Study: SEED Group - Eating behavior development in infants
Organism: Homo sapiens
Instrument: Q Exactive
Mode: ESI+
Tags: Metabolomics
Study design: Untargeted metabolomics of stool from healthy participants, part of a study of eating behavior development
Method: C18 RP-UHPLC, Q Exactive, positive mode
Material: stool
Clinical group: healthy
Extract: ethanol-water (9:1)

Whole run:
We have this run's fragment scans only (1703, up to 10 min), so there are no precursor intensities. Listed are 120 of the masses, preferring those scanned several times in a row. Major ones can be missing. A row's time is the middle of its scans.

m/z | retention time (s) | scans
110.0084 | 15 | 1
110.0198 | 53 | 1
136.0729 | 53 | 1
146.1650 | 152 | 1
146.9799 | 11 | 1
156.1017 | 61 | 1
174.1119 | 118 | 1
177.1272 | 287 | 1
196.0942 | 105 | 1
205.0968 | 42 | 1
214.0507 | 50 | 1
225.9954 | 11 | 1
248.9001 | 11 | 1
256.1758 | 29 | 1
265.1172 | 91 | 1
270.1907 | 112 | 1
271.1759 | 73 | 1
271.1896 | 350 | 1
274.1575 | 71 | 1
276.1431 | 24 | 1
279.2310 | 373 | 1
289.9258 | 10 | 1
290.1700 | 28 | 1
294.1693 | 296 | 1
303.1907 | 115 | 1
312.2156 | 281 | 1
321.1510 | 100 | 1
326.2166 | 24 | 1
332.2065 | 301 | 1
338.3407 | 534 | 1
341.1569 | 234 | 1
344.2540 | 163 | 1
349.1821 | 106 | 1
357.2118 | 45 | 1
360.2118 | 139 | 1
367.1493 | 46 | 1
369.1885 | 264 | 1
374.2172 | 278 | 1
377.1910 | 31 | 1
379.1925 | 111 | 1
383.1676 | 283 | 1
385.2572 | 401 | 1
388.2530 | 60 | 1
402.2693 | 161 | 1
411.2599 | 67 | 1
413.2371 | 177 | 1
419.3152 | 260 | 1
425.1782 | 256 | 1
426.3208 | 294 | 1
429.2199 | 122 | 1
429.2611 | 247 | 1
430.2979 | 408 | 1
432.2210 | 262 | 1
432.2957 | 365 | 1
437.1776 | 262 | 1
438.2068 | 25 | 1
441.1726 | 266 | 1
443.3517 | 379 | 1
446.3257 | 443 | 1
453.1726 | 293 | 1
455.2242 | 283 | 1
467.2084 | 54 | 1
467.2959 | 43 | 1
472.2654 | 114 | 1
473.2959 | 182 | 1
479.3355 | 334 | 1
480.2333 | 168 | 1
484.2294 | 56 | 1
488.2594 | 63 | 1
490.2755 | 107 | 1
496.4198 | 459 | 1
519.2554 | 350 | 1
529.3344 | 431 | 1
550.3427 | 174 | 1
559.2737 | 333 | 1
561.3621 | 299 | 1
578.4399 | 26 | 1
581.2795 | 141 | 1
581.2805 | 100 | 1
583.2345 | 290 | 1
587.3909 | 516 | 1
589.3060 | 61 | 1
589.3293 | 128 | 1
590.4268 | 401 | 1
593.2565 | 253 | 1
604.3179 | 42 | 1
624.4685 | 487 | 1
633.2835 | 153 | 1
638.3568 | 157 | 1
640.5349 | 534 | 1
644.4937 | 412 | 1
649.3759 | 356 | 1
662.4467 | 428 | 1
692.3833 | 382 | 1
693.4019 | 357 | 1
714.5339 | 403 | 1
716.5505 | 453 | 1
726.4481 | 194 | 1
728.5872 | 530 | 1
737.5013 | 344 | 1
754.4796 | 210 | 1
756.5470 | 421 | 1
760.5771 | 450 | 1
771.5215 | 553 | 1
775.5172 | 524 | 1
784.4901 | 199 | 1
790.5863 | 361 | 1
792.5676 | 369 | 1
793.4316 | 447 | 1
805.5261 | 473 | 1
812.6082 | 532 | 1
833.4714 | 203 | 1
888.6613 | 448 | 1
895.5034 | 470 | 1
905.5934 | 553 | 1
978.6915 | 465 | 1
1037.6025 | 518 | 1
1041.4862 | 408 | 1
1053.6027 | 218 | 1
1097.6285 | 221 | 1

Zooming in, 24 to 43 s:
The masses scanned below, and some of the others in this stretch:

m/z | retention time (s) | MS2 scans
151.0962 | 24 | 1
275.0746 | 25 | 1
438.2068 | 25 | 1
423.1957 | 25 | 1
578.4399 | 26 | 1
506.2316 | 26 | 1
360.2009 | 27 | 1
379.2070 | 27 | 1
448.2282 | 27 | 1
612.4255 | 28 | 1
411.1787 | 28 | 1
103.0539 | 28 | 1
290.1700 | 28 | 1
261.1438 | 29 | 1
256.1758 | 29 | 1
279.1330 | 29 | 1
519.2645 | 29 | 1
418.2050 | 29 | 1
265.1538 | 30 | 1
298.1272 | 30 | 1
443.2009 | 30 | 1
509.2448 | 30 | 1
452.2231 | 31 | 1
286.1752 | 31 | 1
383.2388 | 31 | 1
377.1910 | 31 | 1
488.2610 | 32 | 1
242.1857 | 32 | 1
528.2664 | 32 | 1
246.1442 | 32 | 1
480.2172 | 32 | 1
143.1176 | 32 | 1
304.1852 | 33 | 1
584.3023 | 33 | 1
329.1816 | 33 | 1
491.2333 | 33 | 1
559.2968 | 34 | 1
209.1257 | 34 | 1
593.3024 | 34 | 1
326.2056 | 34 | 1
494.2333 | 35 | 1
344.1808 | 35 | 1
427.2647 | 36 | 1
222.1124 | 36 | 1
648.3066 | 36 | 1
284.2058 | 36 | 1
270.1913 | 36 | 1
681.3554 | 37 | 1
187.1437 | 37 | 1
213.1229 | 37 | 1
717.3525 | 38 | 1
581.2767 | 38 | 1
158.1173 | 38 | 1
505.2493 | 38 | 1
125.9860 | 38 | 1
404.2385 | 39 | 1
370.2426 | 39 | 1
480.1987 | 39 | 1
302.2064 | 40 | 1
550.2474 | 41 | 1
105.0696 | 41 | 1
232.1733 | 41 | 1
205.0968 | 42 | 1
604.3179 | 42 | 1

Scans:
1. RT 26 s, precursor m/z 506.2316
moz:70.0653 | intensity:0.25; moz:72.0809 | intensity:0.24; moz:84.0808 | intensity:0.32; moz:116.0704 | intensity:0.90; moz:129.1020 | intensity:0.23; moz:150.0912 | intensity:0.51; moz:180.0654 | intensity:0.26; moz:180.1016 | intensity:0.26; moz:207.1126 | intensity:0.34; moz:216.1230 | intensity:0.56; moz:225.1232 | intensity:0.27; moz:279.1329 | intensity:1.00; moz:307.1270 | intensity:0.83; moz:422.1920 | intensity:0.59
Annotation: Tentative composition C21H36N3O11+. A better scan would help confirm this. (p = 0.54).
Peak formulas, by exact mass:
- 70.0653 C4H8N+
- 72.0809 C4H10N+
- 84.0808 C5H10N+
- 116.0704 C5H10NO2+
- 129.1020 C6H13N2O+
- 150.0912 C9H12NO+
- 180.0654 C9H10NO3+
- 180.1016 C10H14NO2+
- 207.1126 C11H15N2O2+
- 216.1230 C10H18NO4+
- 225.1232 C11H17N2O3+
- 279.1329 C14H19N2O4+
- 422.1920 C20H28N3O7+

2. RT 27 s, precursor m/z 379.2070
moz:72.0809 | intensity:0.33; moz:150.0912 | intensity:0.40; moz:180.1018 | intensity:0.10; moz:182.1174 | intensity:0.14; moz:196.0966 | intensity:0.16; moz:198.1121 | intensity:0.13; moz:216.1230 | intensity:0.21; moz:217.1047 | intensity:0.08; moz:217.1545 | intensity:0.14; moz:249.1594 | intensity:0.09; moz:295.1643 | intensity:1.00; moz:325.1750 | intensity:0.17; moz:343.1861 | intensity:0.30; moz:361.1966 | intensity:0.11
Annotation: Likely formula C16H30N2O8 ([M+H]+, ion C16H31N2O8+). (p = 0.99). Class: Carboxylic acids and derivatives.
Peak formulas, by exact mass:
- 72.0809 C4H10N+
- 150.0912 C9H12NO+
- 180.1018 C10H14NO2+
- 182.1174 C10H16NO2+
- 196.0966 C10H14NO3+
- 198.1121 C10H16NO3+
- 216.1230 C10H18NO4+
- 217.1545 C10H21N2O3+
- 249.1594 C14H21N2O2+
- 295.1643 C15H23N2O4+
- 325.1750 C16H25N2O5+ (3 H2O lost)
- 343.1861 C16H27N2O6+ (2 H2O lost)
- 361.1966 C16H29N2O7+ (H2O lost)
Structure candidates for C16H30N2O8 [M+H]+, most likely first:
- CC(C)C(NC(=O)C(NCC(=O)C(O)C(O)C(O)CO)C(C)C)C(=O)O (in silico), p=0.12
- CC(C)C(NC(=O)C(NCC1(O)OC(CO)C(O)C1O)C(C)C)C(=O)O (in silico), p=0.04
- none of these, p=0.84

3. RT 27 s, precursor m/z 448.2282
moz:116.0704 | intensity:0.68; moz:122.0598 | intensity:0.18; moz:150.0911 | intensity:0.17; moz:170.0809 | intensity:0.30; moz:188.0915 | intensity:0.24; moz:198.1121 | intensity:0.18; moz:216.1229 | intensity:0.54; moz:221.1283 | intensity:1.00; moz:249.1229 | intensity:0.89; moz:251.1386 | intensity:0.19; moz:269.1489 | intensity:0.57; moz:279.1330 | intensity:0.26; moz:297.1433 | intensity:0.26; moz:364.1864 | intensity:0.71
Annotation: Likely formula C19H33N3O9 ([M+H]+, ion C19H34N3O9+). (p = 0.88).
Peak formulas, by exact mass:
- 116.0704 C5H10NO2+
- 122.0598 C7H8NO+
- 150.0911 C9H12NO+
- 170.0809 C8H12NO3+
- 188.0915 C8H14NO4+
- 198.1121 C10H16NO3+
- 216.1229 C10H18NO4+
- 221.1283 C12H17N2O2+
- 251.1386 C13H19N2O3+
- 269.1489 C13H21N2O4+
- 297.1433 C14H21N2O5+
- 364.1864 C18H26N3O5+
Structure candidates for C19H33N3O9 [M+H]+, most likely first:
- CC(NC(=O)C(NCC(=O)C(O)C(O)C(O)CO)C(C)C)C(=O)N1CCCC1C(=O)O (in silico), p=0.18
- none of these, p=0.82

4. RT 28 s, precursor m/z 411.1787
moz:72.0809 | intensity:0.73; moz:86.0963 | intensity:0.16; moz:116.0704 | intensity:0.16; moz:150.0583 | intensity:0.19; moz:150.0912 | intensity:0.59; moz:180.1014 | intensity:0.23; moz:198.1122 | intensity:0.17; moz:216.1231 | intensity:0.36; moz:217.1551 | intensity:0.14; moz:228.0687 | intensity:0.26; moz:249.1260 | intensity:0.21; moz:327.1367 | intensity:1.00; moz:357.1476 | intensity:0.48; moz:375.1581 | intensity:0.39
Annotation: Likely formula C16H30N2O8S ([M+H]+, ion C16H31N2O8S+). (p = 0.92). Class: Carboxylic acids and derivatives.
Peak formulas, by exact mass:
- 72.0809 C4H10N+
- 86.0963 C5H12N+
- 116.0704 C5H10NO2+
- 150.0583 C5H12NO2S+
- 150.0912 C9H12NO+
- 180.1014 C10H14NO2+
- 198.1122 C10H16NO3+
- 216.1231 C10H18NO4+
- 217.1551 C10H21N2O3+
- 249.1260 C10H21N2O3S+
- 327.1367 C15H23N2O4S+
- 357.1476 C16H25N2O5S+ (3 H2O lost)
- 375.1581 C16H27N2O6S+ (2 H2O lost)
Structure candidates for C16H30N2O8S [M+H]+, most likely first:
- CSCCC(NC(=O)C(NCC(=O)C(O)C(O)C(O)CO)C(C)C)C(=O)O (in silico), p=0.07
- CSCCC(NC(=O)C(NCC1(O)OCC(O)C(O)C1O)C(C)C)C(=O)O (in silico), p=0.03
- none of these, p=0.90

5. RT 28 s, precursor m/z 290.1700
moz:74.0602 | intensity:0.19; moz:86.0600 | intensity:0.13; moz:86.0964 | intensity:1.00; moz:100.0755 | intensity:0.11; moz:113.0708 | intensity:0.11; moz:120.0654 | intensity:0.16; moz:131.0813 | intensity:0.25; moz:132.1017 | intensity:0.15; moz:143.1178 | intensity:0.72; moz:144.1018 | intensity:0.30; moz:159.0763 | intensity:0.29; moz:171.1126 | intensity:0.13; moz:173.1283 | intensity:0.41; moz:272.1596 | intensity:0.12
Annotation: Likely formula C12H23N3O5 ([M+H]+, ion C12H24N3O5+). (p = 0.96).
Peak formulas, by exact mass:
- 74.0602 C3H8NO+
- 86.0600 C4H8NO+
- 86.0964 C5H12N+
- 100.0755 C5H10NO+
- 113.0708 C5H9N2O+
- 120.0654 C4H10NO3+
- 131.0813 C5H11N2O2+
- 132.1017 C6H14NO2+
- 143.1178 C7H15N2O+
- 144.1018 C7H14NO2+
- 159.0763 C6H11N2O3+
- 171.1126 C8H15N2O2+
- 173.1283 C8H17N2O2+
- 272.1596 C12H22N3O4+ (H2O lost)
Structure candidates for C12H23N3O5 [M+H]+, most likely first:
- Gly-Ile-Thr, CCC(C)C(NC(=O)CN)C(=O)NC(C(=O)O)C(C)O, p=0.23
- Gly-Leu-Thr, CC(C)CC(NC(=O)CN)C(=O)NC(C(=O)O)C(C)O, p=0.05
- none of these, p=0.72

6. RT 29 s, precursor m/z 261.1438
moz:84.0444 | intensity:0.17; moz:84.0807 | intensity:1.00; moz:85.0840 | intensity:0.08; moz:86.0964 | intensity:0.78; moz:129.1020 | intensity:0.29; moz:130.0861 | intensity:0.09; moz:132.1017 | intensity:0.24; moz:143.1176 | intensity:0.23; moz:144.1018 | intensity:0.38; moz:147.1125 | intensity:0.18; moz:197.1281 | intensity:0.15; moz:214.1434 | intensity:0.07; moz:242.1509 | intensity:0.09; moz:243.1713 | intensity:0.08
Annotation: Likely formula C11H20N2O5 ([M+H]+, ion C11H21N2O5+). (p = 0.94). Class: Carboxylic acids and derivatives.
Peak formulas, by exact mass:
- 84.0444 C4H6NO+
- 84.0807 C5H10N+
- 86.0964 C5H12N+
- 129.1020 C6H13N2O+
- 130.0861 C6H12NO2+
- 132.1017 C6H14NO2+
- 143.1176 C7H15N2O+
- 144.1018 C7H14NO2+
- 147.1125 C6H15N2O2+
- 197.1281 C10H17N2O2+ (CH2O2 + H2O lost)
Structure candidates for C11H20N2O5 [M+H]+, most likely first:
- gamma-Glu-Ile, CCC(C)C(NC(=O)CCC(N)C(=O)O)C(=O)O, p=0.07
- gamma-Glutamylleucine, CC(C)CC(NC(=O)CCC(N)C(=O)O)C(=O)O, p=0.04
- none of these, p=0.89

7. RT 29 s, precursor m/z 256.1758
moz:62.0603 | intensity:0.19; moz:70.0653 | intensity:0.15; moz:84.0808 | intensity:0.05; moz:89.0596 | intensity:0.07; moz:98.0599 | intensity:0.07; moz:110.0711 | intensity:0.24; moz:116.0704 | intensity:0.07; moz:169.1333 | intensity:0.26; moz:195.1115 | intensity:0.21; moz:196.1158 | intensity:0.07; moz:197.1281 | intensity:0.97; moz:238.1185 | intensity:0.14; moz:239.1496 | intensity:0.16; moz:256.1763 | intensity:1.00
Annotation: Tentative composition C11H22N5O2+. (p = 0.75).
Peak formulas, by exact mass:
- 62.0603 C2H8NO+
- 70.0653 C4H8N+
- 84.0808 C5H10N+
- 98.0599 C5H8NO+
- 110.0711 C5H8N3+
- 116.0704 C5H10NO2+
- 169.1333 C9H17N2O+ (C2H5N3O lost)
- 197.1281 C10H17N2O2+ (CH5N3 lost)
- 239.1496 C11H19N4O2+ (NH3 lost)
- 256.1763 C11H22N5O2+ (precursor)
Structure candidates for C11H21N5O2 [M+H]+, most likely first:
- CC(C)C1NC(=O)C(CCCNC(=N)N)NC1=O (in silico), p=0.17
- none of these, p=0.83

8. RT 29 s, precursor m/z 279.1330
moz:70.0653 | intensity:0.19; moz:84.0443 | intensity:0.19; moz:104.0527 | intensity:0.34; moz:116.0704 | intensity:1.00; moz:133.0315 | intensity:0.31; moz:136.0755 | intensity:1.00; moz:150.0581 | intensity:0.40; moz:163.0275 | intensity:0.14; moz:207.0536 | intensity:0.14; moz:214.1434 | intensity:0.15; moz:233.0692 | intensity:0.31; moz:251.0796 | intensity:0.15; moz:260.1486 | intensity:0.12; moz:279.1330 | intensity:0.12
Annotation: Ion formula C14H19N2O4+; adduct and structure open. (p = 1.00). Class: Carboxylic acids and derivatives. May be an in-source fragment.
Peak formulas, by exact mass:
- 70.0653 C4H8N+
- 84.0443 C4H6NO+
- 116.0704 C5H10NO2+
- 136.0755 C8H10NO+
- 207.0536 C10H9NO4+•
- 233.0692 C12H11NO4+•
- 279.1330 C14H19N2O4+ (precursor)

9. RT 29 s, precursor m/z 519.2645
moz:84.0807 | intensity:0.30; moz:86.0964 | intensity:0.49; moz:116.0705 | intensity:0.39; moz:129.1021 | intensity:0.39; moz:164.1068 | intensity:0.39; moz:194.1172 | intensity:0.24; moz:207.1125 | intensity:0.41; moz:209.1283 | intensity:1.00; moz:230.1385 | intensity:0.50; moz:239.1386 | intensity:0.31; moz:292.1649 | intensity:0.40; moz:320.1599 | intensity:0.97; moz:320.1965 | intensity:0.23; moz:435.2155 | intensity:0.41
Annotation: Low-mass fragments fit 116.0705 C5H10NO2+, 86.0964 C5H12N+, 84.0807 C5H10N+. Commonly read as 86.0964 (leucine or isoleucine immonium), 84.0807 (lysine or pipecolate immonium), though other structures fit. No formula scored well. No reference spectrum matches.

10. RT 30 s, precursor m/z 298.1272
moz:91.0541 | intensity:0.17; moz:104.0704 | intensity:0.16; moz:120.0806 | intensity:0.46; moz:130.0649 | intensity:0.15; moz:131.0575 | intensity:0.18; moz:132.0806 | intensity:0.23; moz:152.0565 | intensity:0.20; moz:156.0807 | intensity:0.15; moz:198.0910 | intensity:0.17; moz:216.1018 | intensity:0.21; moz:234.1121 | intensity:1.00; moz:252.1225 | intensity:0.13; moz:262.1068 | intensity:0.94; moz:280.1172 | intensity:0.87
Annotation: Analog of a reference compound (O=CC(NC(Cc1ccccc1)C(=O)O)C(O)C(O)C(O)CO); mass difference -30.0106, -CH2O. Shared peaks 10, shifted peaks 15. So [M+H]+ of C14H19NO6. The formula is firmer than the structure.
Peak formulas, by exact mass:
- 91.0541 C7H7+
- 120.0806 C8H10N+
- 130.0649 C9H8N+
- 132.0806 C9H10N+
- 156.0807 C11H10N+
- 198.0910 C13H12NO+
- 216.1018 C13H14NO2+
- 234.1121 C13H16NO3+ (CH2O2 + H2O lost)
- 252.1225 C13H18NO4+ (CH2O2 lost)
- 262.1068 C14H16NO4+ (2 H2O lost)
- 280.1172 C14H18NO5+ (H2O lost)

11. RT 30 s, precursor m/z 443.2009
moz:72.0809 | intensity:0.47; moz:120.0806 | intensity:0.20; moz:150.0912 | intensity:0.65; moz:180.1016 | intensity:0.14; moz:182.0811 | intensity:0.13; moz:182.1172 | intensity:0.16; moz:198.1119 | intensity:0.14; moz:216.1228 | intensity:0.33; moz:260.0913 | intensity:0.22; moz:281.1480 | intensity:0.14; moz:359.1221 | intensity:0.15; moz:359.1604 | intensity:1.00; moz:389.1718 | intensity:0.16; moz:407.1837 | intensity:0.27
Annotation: Likely formula C20H30N2O9 ([M+H]+, ion C20H31N2O9+). (p = 0.82). Class: Carboxylic acids and derivatives.
Peak formulas, by exact mass:
- 72.0809 C4H10N+
- 120.0806 C8H10N+
- 150.0912 C9H12NO+
- 180.1016 C10H14NO2+
- 182.0811 C9H12NO3+
- 182.1172 C10H16NO2+
- 198.1119 C10H16NO3+
- 216.1228 C10H18NO4+
- 281.1480 C14H21N2O4+
- 359.1221 C18H19N2O6+
- 359.1604 C19H23N2O5+
- 389.1718 C20H25N2O6+ (3 H2O lost)
Structure candidates for C20H30N2O9 [M+H]+, most likely first:
- CC(C)C(NCC1(O)OCC(O)C(O)C1O)C(=O)NC(Cc1ccc(O)cc1)C(=O)O, p=0.10
- CC(C)C(NCC(=O)C(O)C(O)C(O)CO)C(=O)NC(Cc1ccc(O)cc1)C(=O)O (in silico), p=0.06
- none of these, p=0.84

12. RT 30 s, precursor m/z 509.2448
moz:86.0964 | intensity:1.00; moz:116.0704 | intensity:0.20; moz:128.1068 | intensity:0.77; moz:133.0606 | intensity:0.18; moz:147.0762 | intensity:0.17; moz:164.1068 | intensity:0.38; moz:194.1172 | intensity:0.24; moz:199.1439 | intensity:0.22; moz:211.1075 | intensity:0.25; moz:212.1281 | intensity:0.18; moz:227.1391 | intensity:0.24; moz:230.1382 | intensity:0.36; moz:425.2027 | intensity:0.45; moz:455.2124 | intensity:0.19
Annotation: Likely formula C20H36N4O11 ([M+H]+, ion C20H37N4O11+). (p = 0.76).
Peak formulas, by exact mass:
- 86.0964 C5H12N+
- 116.0704 C5H10NO2+
- 128.1068 C7H14NO+
- 133.0606 C4H9N2O3+
- 147.0762 C5H11N2O3+
- 164.1068 C10H14NO+
- 194.1172 C11H16NO2+
- 199.1439 C10H19N2O2+
- 211.1075 C10H15N2O3+
- 212.1281 C11H18NO3+
- 227.1391 C11H19N2O3+
- 230.1382 C11H20NO4+
- 455.2124 C20H31N4O8+ (3 H2O lost)
Structure candidates for C20H36N4O11 [M+H]+, most likely first:
- CC(C)CC(NCC(=O)C(O)C(O)C(O)CO)C(=O)NC(CC(N)=O)C(=O)NC(C(=O)O)C(C)O (in silico), p=0.11
- none of these, p=0.89

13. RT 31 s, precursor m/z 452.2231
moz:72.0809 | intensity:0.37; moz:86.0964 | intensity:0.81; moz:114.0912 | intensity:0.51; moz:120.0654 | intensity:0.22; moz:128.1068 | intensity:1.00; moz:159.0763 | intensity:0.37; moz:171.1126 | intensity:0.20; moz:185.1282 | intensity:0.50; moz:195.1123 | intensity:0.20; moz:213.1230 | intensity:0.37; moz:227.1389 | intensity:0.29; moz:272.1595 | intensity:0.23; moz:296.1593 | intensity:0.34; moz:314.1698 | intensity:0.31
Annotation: Likely formula C18H33N3O10 ([M+H]+, ion C18H34N3O10+). (p = 0.76).
Peak formulas, by exact mass:
- 72.0809 C4H10N+
- 86.0964 C5H12N+
- 114.0912 C6H12NO+
- 120.0654 C4H10NO3+
- 128.1068 C7H14NO+
- 159.0763 C6H11N2O3+
- 171.1126 C8H15N2O2+
- 185.1282 C9H17N2O2+
- 195.1123 C10H15N2O2+
- 213.1230 C10H17N2O3+
- 227.1389 C11H19N2O3+
- 272.1595 C12H22N3O4+
- 314.1698 C14H24N3O5+

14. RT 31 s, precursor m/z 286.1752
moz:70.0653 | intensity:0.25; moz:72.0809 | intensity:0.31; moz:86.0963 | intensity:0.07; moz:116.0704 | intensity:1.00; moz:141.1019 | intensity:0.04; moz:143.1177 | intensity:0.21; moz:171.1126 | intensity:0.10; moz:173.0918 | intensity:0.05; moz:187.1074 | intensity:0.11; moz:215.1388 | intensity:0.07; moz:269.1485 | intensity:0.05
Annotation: [M+H]+ of C13H23N3O4; a weak lead is Ala-Val-Pro, CC(N)C(=O)NC(C(=O)N1CCCC1C(=O)O)C(C)C or something close to it. (p = 0.52). Class: Carboxylic acids and derivatives.
Peak formulas, by exact mass:
- 70.0653 C4H8N+
- 72.0809 C4H10N+
- 86.0963 C5H12N+
- 116.0704 C5H10NO2+
- 141.1019 C7H13N2O+
- 143.1177 C7H15N2O+
- 171.1126 C8H15N2O2+
- 173.0918 C7H13N2O3+
- 187.1074 C8H15N2O3+ (C5H9NO lost)
- 215.1388 C10H19N2O3+ (C3H5NO lost)
- 269.1485 C13H21N2O4+ (NH3 lost)
Structure candidates for C13H23N3O4 [M+H]+, most likely first:
- Ala-Val-Pro, CC(N)C(=O)NC(C(=O)N1CCCC1C(=O)O)C(C)C, p=0.32
- Val-Ala-Pro, CC(NC(=O)C(N)C(C)C)C(=O)N1CCCC1C(=O)O, p=0.04
- CC(C)CC(N)C(=O)NCC(=O)N1CCCC1C(=O)O, p=0.04
- none of these, p=0.60

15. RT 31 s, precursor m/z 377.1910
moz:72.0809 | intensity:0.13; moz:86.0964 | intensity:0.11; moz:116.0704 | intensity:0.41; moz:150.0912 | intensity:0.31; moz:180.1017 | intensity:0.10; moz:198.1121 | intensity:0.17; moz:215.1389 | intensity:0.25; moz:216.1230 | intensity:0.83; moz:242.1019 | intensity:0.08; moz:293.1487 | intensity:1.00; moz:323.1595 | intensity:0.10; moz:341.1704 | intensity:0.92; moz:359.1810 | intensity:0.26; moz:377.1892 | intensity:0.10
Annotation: Likely formula C16H28N2O8 ([M+H]+, ion C16H29N2O8+). (p = 0.90). Class: Carboxylic acids and derivatives.
Peak formulas, by exact mass:
- 72.0809 C4H10N+
- 86.0964 C5H12N+
- 116.0704 C5H10NO2+
- 150.0912 C9H12NO+
- 180.1017 C10H14NO2+
- 198.1121 C10H16NO3+
- 215.1389 C10H19N2O3+
- 216.1230 C10H18NO4+
- 242.1019 C11H16NO5+
- 293.1487 C15H21N2O4+
- 323.1595 C16H23N2O5+ (3 H2O lost)
- 341.1704 C16H25N2O6+ (2 H2O lost)
- 359.1810 C16H27N2O7+ (H2O lost)
- 377.1892 C16H29N2O8+ (precursor)
Structure candidates for C16H28N2O8 [M+H]+, most likely first:
- CC(C)C(NCC(=O)C(O)C(O)C(O)CO)C(=O)N1CCCC1C(=O)O (in silico), p=0.09
- CC(C)C(NCC1(O)OC(CO)C(O)C1O)C(=O)N1CCCC1C(=O)O (in silico), p=0.05
- none of these, p=0.86

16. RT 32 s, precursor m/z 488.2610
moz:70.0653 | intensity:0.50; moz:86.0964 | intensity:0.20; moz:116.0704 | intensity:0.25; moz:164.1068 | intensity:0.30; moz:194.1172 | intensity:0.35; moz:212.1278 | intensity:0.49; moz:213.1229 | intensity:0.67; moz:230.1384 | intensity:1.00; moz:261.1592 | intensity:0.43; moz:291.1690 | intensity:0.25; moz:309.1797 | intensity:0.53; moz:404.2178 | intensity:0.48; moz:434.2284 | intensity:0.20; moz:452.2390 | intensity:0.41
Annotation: Likely formula C22H37N3O9 ([M+H]+, ion C22H38N3O9+). (p = 0.83).
Peak formulas, by exact mass:
- 70.0653 C4H8N+
- 86.0964 C5H12N+
- 116.0704 C5H10NO2+
- 164.1068 C10H14NO+
- 194.1172 C11H16NO2+
- 212.1278 C11H18NO3+
- 213.1229 C10H17N2O3+
- 230.1384 C11H20NO4+
- 261.1592 C15H21N2O2+
- 291.1690 C16H23N2O3+
- 309.1797 C16H25N2O4+
- 404.2178 C21H30N3O5+
- 434.2284 C22H32N3O6+ (3 H2O lost)
- 452.2390 C22H34N3O7+ (2 H2O lost)
Structure candidates for C22H37N3O9 [M+H]+, most likely first:
- CC(C)CC(NCC(=O)C(O)C(O)C(O)CO)C(=O)N1CCCC1C(=O)N1CCCC1C(=O)O (in silico), p=0.09
- CCC(C)C(NCC(=O)C(O)C(O)C(O)CO)C(=O)N1CCCC1C(=O)N1CCCC1C(=O)O (in silico), p=0.05
- none of these, p=0.86

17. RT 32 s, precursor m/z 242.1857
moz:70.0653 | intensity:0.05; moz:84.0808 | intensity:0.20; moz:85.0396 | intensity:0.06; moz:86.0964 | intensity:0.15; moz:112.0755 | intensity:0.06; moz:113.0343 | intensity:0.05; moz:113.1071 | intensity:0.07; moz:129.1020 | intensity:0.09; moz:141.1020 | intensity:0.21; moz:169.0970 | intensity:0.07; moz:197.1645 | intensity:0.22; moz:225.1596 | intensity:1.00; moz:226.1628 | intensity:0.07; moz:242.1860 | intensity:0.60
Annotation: Ion formula C12H24N3O2+; adduct and structure open. (p = 0.96).
Peak formulas, by exact mass:
- 70.0653 C4H8N+
- 84.0808 C5H10N+
- 85.0396 C3H5N2O+
- 86.0964 C5H12N+
- 112.0755 C6H10NO+
- 113.0343 C4H5N2O2+
- 113.1071 C6H13N2+
- 129.1020 C6H13N2O+
- 141.1020 C7H13N2O+
- 169.0970 C8H13N2O2+ (C4H11N lost)
- 197.1645 C11H21N2O+ (CH3NO lost)
- 225.1596 C12H21N2O2+ (NH3 lost)
- 242.1860 C12H24N3O2+ (precursor)

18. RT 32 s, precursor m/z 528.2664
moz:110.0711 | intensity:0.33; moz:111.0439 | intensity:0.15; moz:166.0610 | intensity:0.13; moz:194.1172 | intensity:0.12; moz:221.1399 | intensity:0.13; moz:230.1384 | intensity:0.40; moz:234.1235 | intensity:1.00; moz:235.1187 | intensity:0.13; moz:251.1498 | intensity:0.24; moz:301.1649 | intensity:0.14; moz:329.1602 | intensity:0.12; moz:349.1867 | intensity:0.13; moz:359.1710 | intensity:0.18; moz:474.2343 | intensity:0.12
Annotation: Likely formula C23H37N5O9 ([M+H]+, ion C23H38N5O9+). (p = 0.81).
Peak formulas, by exact mass:
- 110.0711 C5H8N3+
- 111.0439 C6H7O2+
- 166.0610 C7H8N3O2+
- 194.1172 C11H16NO2+
- 221.1399 C11H17N4O+
- 234.1235 C12H16N3O2+
- 329.1602 C16H25O7+
- 359.1710 C17H27O8+
- 474.2343 C23H32N5O6+ (3 H2O lost)
Structure candidates for C23H37N5O9 [M+H]+, most likely first:
- CC(C)CC(NCC(=O)C(O)C(O)C(O)CO)C(=O)NC(Cc1cnc[nH]1)C(=O)N1CCCC1C(=O)O (in silico), p=0.17
- CCC(C)C(NCC(=O)C(O)C(O)C(O)CO)C(=O)NC(Cc1cnc[nH]1)C(=O)N1CCCC1C(=O)O (in silico), p=0.03
- none of these, p=0.80

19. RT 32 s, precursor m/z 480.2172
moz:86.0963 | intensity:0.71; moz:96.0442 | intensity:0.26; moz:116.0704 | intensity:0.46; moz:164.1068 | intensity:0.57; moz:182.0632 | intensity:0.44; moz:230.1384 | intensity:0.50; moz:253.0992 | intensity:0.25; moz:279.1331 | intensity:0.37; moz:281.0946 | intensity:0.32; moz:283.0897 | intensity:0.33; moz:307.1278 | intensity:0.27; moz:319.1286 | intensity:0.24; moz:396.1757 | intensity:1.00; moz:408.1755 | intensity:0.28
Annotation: Likely formula C19H33N3O11 ([M+H]+, ion C19H34N3O11+). (p = 0.87).
Peak formulas, by exact mass:
- 86.0963 C5H12N+
- 96.0442 C5H6NO+
- 116.0704 C5H10NO2+
- 164.1068 C10H14NO+
- 230.1384 C11H20NO4+
- 319.1286 C16H19N2O5+
- 396.1757 C18H26N3O7+
- 408.1755 C19H26N3O7+

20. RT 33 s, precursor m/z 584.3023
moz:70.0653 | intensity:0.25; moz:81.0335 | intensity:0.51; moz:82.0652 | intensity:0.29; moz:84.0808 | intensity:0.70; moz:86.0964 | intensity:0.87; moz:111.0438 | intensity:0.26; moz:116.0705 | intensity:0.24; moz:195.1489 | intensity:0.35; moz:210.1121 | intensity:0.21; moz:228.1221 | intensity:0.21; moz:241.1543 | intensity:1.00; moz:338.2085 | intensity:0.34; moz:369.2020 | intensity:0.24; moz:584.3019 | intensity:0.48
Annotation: Low-mass fragments fit 116.0705 C5H10NO2+, 86.0964 C5H12N+, 84.0808 C5H10N+, 82.0652 C5H8N+, 70.0653 C4H8N+. Commonly read as 86.0964 (leucine or isoleucine immonium), 84.0808 (lysine or pipecolate immonium), 70.0653 (proline immonium), though other structures fit. No formula scored well. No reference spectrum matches.

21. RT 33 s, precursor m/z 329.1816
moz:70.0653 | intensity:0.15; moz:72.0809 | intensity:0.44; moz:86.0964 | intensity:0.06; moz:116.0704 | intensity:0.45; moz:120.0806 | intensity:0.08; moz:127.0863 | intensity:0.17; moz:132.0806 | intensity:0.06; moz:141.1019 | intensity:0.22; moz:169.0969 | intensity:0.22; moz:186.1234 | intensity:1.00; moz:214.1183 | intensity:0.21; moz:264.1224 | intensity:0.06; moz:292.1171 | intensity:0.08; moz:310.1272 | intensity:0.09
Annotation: [M+H]+ of C14H24N4O5; a weak lead is Asn-Val-Pro, CC(C)C(NC(=O)C(N)CC(N)=O)C(=O)N1CCCC1C(=O)O or something close to it. (p = 0.60). Class: Carboxylic acids and derivatives.
Peak formulas, by exact mass:
- 70.0653 C4H8N+
- 72.0809 C4H10N+
- 86.0964 C5H12N+
- 116.0704 C5H10NO2+
- 120.0806 C8H10N+
- 127.0863 C6H11N2O+
- 132.0806 C9H10N+
- 141.1019 C7H13N2O+
- 169.0969 C8H13N2O2+
- 186.1234 C8H16N3O2+
- 214.1183 C9H16N3O3+

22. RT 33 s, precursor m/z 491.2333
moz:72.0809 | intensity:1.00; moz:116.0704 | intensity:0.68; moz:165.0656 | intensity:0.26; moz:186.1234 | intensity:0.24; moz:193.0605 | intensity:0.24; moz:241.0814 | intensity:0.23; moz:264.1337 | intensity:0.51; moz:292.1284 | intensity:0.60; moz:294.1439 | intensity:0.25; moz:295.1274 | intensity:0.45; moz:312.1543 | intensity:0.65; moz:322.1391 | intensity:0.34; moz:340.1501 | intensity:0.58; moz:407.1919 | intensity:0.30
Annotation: Tentative composition C20H35N4O10+. (p = 0.59).
Peak formulas, by exact mass:
- 72.0809 C4H10N+
- 116.0704 C5H10NO2+
- 165.0656 C8H9N2O2+
- 186.1234 C8H16N3O2+
- 193.0605 C9H9N2O3+
- 241.0814 C10H13N2O5+
- 264.1337 C13H18N3O3+
- 294.1439 C14H20N3O4+
- 295.1274 C14H19N2O5+
- 312.1543 C14H22N3O5+
- 322.1391 C17H22O6+•
- 340.1501 C15H22N3O6+
Structure candidates for C20H34N4O10 [M+H]+, most likely first:
- CC(C)C(NC(=O)C(CC(N)=O)NCC(=O)C(O)C(O)C(O)CO)C(=O)N1CCCC1C(=O)O (in silico), p=0.15
- none of these, p=0.85

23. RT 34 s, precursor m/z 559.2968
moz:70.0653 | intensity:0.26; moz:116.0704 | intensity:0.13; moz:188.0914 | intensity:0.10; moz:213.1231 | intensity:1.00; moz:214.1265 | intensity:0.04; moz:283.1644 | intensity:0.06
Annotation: Low-mass fragments fit 116.0704 C5H10NO2+, 70.0653 C4H8N+. Commonly read as 70.0653 (proline immonium), though other structures fit. Ranked ion formulas (unconfirmed): C25H43N4O10+, score 0.10. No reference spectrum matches.

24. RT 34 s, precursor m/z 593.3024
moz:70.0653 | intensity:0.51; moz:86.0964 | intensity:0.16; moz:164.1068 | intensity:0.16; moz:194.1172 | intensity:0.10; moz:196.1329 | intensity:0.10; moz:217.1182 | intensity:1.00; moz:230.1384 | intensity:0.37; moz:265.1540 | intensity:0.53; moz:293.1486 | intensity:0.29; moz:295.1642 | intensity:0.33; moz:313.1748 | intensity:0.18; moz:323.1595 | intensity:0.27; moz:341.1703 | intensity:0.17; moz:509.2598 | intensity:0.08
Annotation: Low-mass fragments fit 86.0964 C5H12N+, 70.0653 C4H8N+. Commonly read as 86.0964 (leucine or isoleucine immonium), 70.0653 (proline immonium), though other structures fit. No formula scored well. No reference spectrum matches.

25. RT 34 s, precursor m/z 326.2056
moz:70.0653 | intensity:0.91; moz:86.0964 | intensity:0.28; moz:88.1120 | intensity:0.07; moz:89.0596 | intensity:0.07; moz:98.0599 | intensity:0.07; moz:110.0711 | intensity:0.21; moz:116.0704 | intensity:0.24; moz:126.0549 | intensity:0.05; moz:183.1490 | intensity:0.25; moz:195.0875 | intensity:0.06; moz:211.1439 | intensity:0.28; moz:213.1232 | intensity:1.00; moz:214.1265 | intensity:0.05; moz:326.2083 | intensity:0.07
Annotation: [M+H]+ of C16H27N3O4; a weak lead is Ile-Pro-Pro, CCC(C)C(N)C(=O)N1CCCC1C(=O)N1CCCC1C(=O)O or something close to it. (p = 0.55). Class: Polypeptides.
Peak formulas, by exact mass:
- 70.0653 C4H8N+
- 86.0964 C5H12N+
- 88.1120 C5H14N+
- 98.0599 C5H8NO+
- 110.0711 C5H8N3+
- 116.0704 C5H10NO2+
- 126.0549 C6H8NO2+
- 183.1490 C10H19N2O+
- 211.1439 C11H19N2O2+
- 213.1232 C10H17N2O3+
- 326.2083 C16H28N3O4+ (precursor)

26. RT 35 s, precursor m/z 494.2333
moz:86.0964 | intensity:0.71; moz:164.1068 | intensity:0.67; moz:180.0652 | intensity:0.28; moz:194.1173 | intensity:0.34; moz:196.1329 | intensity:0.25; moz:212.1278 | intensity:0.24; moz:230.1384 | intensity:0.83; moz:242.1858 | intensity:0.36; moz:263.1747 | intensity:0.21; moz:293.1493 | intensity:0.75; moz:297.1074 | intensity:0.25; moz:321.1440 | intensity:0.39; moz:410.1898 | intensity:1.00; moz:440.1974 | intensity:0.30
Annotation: Tentative composition C20H36N3O11+. (p = 0.52).
Peak formulas, by exact mass:
- 86.0964 C5H12N+
- 164.1068 C10H14NO+
- 180.0652 C9H10NO3+
- 194.1173 C11H16NO2+
- 196.1329 C11H18NO2+
- 212.1278 C11H18NO3+
- 230.1384 C11H20NO4+
- 242.1858 C12H24N3O2+
- 263.1747 C15H23N2O2+

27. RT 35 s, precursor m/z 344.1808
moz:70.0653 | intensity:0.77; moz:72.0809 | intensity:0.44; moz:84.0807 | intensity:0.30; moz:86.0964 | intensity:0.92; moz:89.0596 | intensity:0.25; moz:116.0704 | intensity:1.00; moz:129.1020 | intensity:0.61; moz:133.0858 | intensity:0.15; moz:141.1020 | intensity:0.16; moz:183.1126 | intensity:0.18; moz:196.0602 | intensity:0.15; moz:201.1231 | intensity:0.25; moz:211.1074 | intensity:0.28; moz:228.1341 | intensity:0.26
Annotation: Likely formula C15H25N3O6 ([M+H]+, ion C15H26N3O6+). (p = 0.94). Class: Carboxylic acids and derivatives.
Peak formulas, by exact mass:
- 70.0653 C4H8N+
- 72.0809 C4H10N+
- 84.0807 C5H10N+
- 86.0964 C5H12N+
- 89.0596 C4H9O2+
- 116.0704 C5H10NO2+
- 129.1020 C6H13N2O+
- 141.1020 C7H13N2O+
- 183.1126 C9H15N2O2+
- 196.0602 C9H10NO4+
- 201.1231 C9H17N2O3+
- 211.1074 C10H15N2O3+
- 228.1341 C10H18N3O3+
Structure candidates for C15H25N3O6 [M+H]+, most likely first:
- Asp-Ile-Pro, CCC(C)C(NC(=O)C(N)CC(=O)O)C(=O)N1CCCC1C(=O)O, p=0.06
- Asp-Leu-Pro, CC(C)CC(NC(=O)C(N)CC(=O)O)C(=O)N1CCCC1C(=O)O, p=0.04
- none of these, p=0.90

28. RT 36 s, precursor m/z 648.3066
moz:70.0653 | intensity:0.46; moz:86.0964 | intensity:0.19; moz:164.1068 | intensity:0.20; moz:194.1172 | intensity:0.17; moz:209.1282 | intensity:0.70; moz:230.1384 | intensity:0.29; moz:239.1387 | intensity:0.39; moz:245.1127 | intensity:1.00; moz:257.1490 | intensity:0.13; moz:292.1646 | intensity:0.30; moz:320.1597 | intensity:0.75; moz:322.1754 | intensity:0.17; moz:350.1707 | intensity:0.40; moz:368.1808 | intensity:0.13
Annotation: Likely formula C27H45N5O13 ([M+H]+, ion C27H46N5O13+). (p = 0.88). Class: Carboxylic acids and derivatives.
Peak formulas, by exact mass:
- 70.0653 C4H8N+
- 86.0964 C5H12N+
- 164.1068 C10H14NO+
- 194.1172 C11H16NO2+
- 209.1282 C11H17N2O2+
- 239.1387 C12H19N2O3+
- 245.1127 C10H17N2O5+
- 257.1490 C12H21N2O4+
- 292.1646 C15H22N3O3+
- 320.1597 C16H22N3O4+
- 322.1754 C16H24N3O4+
- 350.1707 C17H24N3O5+
- 368.1808 C17H26N3O6+

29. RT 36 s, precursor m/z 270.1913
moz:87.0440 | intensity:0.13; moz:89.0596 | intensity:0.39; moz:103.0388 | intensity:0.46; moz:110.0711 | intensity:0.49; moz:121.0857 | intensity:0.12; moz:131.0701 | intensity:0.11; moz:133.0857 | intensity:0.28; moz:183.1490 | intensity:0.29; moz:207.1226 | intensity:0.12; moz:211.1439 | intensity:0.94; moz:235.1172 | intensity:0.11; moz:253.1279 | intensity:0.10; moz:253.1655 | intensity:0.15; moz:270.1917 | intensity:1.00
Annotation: Likely formula C12H23N5O2 ([M+H]+, ion C12H24N5O2+). (p = 0.71).
Peak formulas, by exact mass:
- 87.0440 C4H7O2+
- 110.0711 C5H8N3+
- 183.1490 C10H19N2O+ (C2H5N3O lost)
- 207.1226 C10H15N4O+
- 211.1439 C11H19N2O2+ (CH5N3 lost)
- 253.1655 C12H21N4O2+ (NH3 lost)
- 270.1917 C12H24N5O2+ (precursor)
Structure candidates for C12H23N5O2 [M+H]+, most likely first:
- cyclo(L-Leu-Arg), CC(C)CC1NC(=O)C(CCCNC(=N)N)NC1=O, p=0.30
- CCC(C)C1NC(=O)C(CCCNC(=N)N)NC1=O (in silico), p=0.05
- none of these, p=0.65

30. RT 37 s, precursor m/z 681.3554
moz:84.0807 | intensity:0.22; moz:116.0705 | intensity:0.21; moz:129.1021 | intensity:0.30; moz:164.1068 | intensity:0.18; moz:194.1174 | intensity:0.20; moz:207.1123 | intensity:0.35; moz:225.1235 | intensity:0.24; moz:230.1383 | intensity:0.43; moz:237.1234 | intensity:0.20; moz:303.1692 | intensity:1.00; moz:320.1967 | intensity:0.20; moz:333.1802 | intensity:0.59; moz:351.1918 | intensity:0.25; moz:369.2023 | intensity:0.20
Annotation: Low-mass fragments fit 116.0705 C5H10NO2+, 84.0807 C5H10N+. Commonly read as 84.0807 (lysine or pipecolate immonium), though other structures fit. Ranked ion formulas (unconfirmed): C34H53N2O12+, score 0.14. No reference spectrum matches.

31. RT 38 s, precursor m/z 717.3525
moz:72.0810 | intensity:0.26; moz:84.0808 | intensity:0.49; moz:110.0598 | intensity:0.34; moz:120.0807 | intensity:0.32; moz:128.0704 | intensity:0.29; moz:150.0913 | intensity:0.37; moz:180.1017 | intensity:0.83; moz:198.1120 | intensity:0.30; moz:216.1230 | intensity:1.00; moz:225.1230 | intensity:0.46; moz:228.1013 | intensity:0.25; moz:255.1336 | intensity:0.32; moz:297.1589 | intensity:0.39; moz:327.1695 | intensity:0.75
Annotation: Low-mass fragments fit 120.0807 C8H10N+, 84.0808 C5H10N+, 72.0810 C4H10N+. Commonly read as 120.0807 (phenylalanine immonium), 84.0808 (lysine or pipecolate immonium), though other structures fit. Ranked ion formulas (unconfirmed): C32H53N4O14+, score 0.11. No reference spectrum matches.

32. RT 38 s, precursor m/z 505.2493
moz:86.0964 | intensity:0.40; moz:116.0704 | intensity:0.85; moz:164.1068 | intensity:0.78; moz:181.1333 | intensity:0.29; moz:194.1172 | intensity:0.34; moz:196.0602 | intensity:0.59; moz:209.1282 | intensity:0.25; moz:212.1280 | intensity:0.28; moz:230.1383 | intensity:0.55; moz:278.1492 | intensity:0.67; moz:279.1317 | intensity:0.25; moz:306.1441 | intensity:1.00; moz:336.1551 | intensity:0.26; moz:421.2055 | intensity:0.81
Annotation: Tentative composition C21H37N4O10+. (p = 0.59).
Peak formulas, by exact mass:
- 86.0964 C5H12N+
- 116.0704 C5H10NO2+
- 164.1068 C10H14NO+
- 181.1333 C10H17N2O+
- 194.1172 C11H16NO2+
- 196.0602 C9H10NO4+
- 209.1282 C11H17N2O2+
- 212.1280 C11H18NO3+
- 230.1383 C11H20NO4+
- 278.1492 C14H20N3O3+
- 306.1441 C17H22O5+•
- 336.1551 C18H24O6+•

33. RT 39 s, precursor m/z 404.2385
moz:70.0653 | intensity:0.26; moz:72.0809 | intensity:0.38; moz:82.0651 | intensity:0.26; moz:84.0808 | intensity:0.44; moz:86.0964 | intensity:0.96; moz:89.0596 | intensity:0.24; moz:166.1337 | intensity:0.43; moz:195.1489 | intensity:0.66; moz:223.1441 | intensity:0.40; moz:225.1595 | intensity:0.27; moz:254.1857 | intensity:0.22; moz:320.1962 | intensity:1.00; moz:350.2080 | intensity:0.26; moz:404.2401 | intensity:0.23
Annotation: Tentative composition C18H34N3O7+. Another ion of the same compound would help confirm this. (p = 0.68).
Peak formulas, by exact mass:
- 70.0653 C4H8N+
- 72.0809 C4H10N+
- 82.0651 C5H8N+
- 84.0808 C5H10N+
- 86.0964 C5H12N+
- 89.0596 C4H9O2+
- 166.1337 C9H16N3+
- 195.1489 C11H19N2O+
- 223.1441 C12H19N2O2+
- 225.1595 C12H21N2O2+
- 254.1857 C13H24N3O2+
- 320.1962 C17H26N3O3+
- 350.2080 C18H28N3O4+ (3 H2O lost)
- 404.2401 C18H34N3O7+ (precursor)

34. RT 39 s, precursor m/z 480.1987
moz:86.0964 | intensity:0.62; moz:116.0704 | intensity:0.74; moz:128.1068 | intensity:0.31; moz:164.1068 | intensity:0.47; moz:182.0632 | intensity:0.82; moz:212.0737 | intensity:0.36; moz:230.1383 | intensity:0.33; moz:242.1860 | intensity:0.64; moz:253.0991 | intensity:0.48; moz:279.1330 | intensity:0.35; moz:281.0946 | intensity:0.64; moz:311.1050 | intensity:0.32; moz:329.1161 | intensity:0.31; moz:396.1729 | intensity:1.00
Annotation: Low-mass fragments fit 116.0704 C5H10NO2+, 86.0964 C5H12N+. Commonly read as 86.0964 (leucine or isoleucine immonium), though other structures fit. No formula scored well. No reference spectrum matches.

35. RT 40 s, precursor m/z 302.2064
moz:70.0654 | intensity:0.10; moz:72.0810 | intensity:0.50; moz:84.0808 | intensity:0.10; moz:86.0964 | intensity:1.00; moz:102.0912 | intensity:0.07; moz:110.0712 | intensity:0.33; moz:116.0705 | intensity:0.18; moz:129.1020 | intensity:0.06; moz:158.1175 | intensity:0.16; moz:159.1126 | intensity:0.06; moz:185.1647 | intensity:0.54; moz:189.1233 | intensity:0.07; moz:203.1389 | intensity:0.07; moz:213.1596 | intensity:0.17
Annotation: [M+H]+ of C14H27N3O4; a weak lead is Ile-Val-Ala, CCC(C)C(N)C(=O)NC(C(=O)NC(C)C(=O)O)C(C)C or something close to it. (p = 0.50).
Peak formulas, by exact mass:
- 70.0654 C4H8N+
- 72.0810 C4H10N+
- 84.0808 C5H10N+
- 86.0964 C5H12N+
- 102.0912 C5H12NO+
- 110.0712 C5H8N3+
- 116.0705 C5H10NO2+
- 129.1020 C6H13N2O+
- 158.1175 C8H16NO2+
- 159.1126 C7H15N2O2+
- 185.1647 C10H21N2O+
- 189.1233 C8H17N2O3+
- 203.1389 C9H19N2O3+ (C5H9NO lost)
- 213.1596 C11H21N2O2+ (C3H7NO2 lost)
Structure candidates for C14H27N3O4 [M+H]+, most likely first:
- Ile-Val-Ala, CCC(C)C(N)C(=O)NC(C(=O)NC(C)C(=O)O)C(C)C, p=0.23
- Val-Ile-Ala, CCC(C)C(NC(=O)C(N)C(C)C)C(=O)NC(C)C(=O)O, p=0.04
- Leu-Val-Ala, CC(C)CC(N)C(=O)NC(C(=O)NC(C)C(=O)O)C(C)C, p=0.03
- none of these, p=0.70

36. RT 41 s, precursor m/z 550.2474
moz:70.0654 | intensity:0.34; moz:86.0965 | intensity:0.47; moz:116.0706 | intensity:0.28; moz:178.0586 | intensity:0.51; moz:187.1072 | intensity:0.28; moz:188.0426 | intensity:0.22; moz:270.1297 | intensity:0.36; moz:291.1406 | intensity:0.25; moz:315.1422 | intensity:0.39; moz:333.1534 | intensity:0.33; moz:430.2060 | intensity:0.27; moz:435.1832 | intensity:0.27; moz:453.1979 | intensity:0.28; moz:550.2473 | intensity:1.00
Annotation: Tentative composition C23H37N5NaO9+. Another ion of the same compound would help confirm this. (p = 0.54).
Peak formulas, by exact mass:
- 70.0654 C4H8N+
- 86.0965 C5H12N+
- 116.0706 C5H10NO2+
- 178.0586 C6H9N3NaO2+
- 187.1072 C8H15N2O3+
- 188.0426 C7H7N3NaO2+
- 291.1406 C11H24NaO7+
- 435.1832 C18H28N4NaO7+
- 550.2473 C23H37N5NaO9+ (precursor)

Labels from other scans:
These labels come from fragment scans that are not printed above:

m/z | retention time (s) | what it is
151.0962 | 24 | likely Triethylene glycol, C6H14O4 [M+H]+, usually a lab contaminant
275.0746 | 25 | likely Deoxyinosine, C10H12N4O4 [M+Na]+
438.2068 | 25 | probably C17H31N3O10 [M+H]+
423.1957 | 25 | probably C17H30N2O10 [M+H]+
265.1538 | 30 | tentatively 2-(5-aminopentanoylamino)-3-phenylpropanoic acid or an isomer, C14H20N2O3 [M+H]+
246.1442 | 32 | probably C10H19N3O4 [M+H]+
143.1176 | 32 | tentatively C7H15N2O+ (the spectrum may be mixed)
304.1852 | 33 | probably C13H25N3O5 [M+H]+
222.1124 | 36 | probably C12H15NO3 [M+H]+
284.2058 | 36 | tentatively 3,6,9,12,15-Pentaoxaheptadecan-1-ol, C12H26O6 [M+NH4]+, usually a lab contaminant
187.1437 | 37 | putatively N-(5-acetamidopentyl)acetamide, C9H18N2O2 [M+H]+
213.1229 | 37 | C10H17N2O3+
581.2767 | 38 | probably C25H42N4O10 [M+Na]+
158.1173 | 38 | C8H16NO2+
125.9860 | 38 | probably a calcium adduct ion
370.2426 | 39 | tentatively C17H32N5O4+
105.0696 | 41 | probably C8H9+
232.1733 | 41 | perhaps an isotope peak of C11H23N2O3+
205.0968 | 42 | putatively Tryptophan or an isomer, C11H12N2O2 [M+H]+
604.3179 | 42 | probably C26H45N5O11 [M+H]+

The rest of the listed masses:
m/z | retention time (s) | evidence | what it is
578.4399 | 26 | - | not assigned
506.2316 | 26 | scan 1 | tentatively C21H36N3O11+
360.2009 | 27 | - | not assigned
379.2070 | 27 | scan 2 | probably C16H30N2O8 [M+H]+
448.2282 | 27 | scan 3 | probably C19H33N3O9 [M+H]+
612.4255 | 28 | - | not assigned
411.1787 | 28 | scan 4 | probably C16H30N2O8S [M+H]+
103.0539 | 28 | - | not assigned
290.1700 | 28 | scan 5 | probably C12H23N3O5 [M+H]+
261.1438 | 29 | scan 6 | probably C11H20N2O5 [M+H]+
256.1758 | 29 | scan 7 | tentatively C11H22N5O2+
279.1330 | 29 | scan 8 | C14H19N2O4+
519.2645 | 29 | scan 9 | not assigned
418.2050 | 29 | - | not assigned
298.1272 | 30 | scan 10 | probably C14H19NO6 [M+H]+
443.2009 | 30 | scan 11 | probably C20H30N2O9 [M+H]+
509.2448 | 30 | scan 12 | probably C20H36N4O11 [M+H]+
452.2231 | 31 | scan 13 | probably C18H33N3O10 [M+H]+
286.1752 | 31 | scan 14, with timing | tentatively Ala-Val-Pro or an isomer, C13H23N3O4 [M+H]+, though it may just be [M+H-H2O]+ of the molecule that gives 304.1852 (C13H25N3O5)
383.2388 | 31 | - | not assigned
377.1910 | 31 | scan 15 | probably C16H28N2O8 [M+H]+
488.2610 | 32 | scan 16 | probably C22H37N3O9 [M+H]+
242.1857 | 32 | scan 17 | C12H24N3O2+
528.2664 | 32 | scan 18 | probably C23H37N5O9 [M+H]+
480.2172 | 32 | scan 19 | probably C19H33N3O11 [M+H]+
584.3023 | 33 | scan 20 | not assigned
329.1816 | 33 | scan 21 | tentatively Asn-Val-Pro or an isomer, C14H24N4O5 [M+H]+
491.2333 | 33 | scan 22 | tentatively C20H35N4O10+
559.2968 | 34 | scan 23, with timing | probably [M+H]+ of the molecule that gives 581.2767 (C25H42N4O10)
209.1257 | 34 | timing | probably [M+Na]+ of the molecule that gives 187.1437 (putatively N-(5-acetamidopentyl)acetamide)
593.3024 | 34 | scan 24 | not assigned
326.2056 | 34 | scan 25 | tentatively Ile-Pro-Pro or an isomer, C16H27N3O4 [M+H]+
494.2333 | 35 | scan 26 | tentatively C20H36N3O11+
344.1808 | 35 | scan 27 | probably C15H25N3O6 [M+H]+
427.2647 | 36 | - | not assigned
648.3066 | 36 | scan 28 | probably C27H45N5O13 [M+H]+
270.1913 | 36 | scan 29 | probably C12H23N5O2 [M+H]+
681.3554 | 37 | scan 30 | not assigned
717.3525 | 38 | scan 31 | not assigned
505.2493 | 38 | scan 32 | tentatively C21H37N4O10+
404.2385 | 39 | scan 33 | tentatively C18H34N3O7+
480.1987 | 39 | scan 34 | not assigned
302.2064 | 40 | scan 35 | tentatively Ile-Val-Ala or an isomer, C14H27N3O4 [M+H]+
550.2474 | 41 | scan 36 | tentatively C23H37N5NaO9+

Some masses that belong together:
- At 37 s, 2 masses probably come from one molecule, putatively N-(5-acetamidopentyl)acetamide (C9H18N2O2): 187.1437 [M+H]+ and 209.1257 [M+Na]+.
- At 38 s, 2 masses probably come from one molecule, C25H42N4O10: 581.2767 [M+Na]+ and 559.2968 [M+H]+.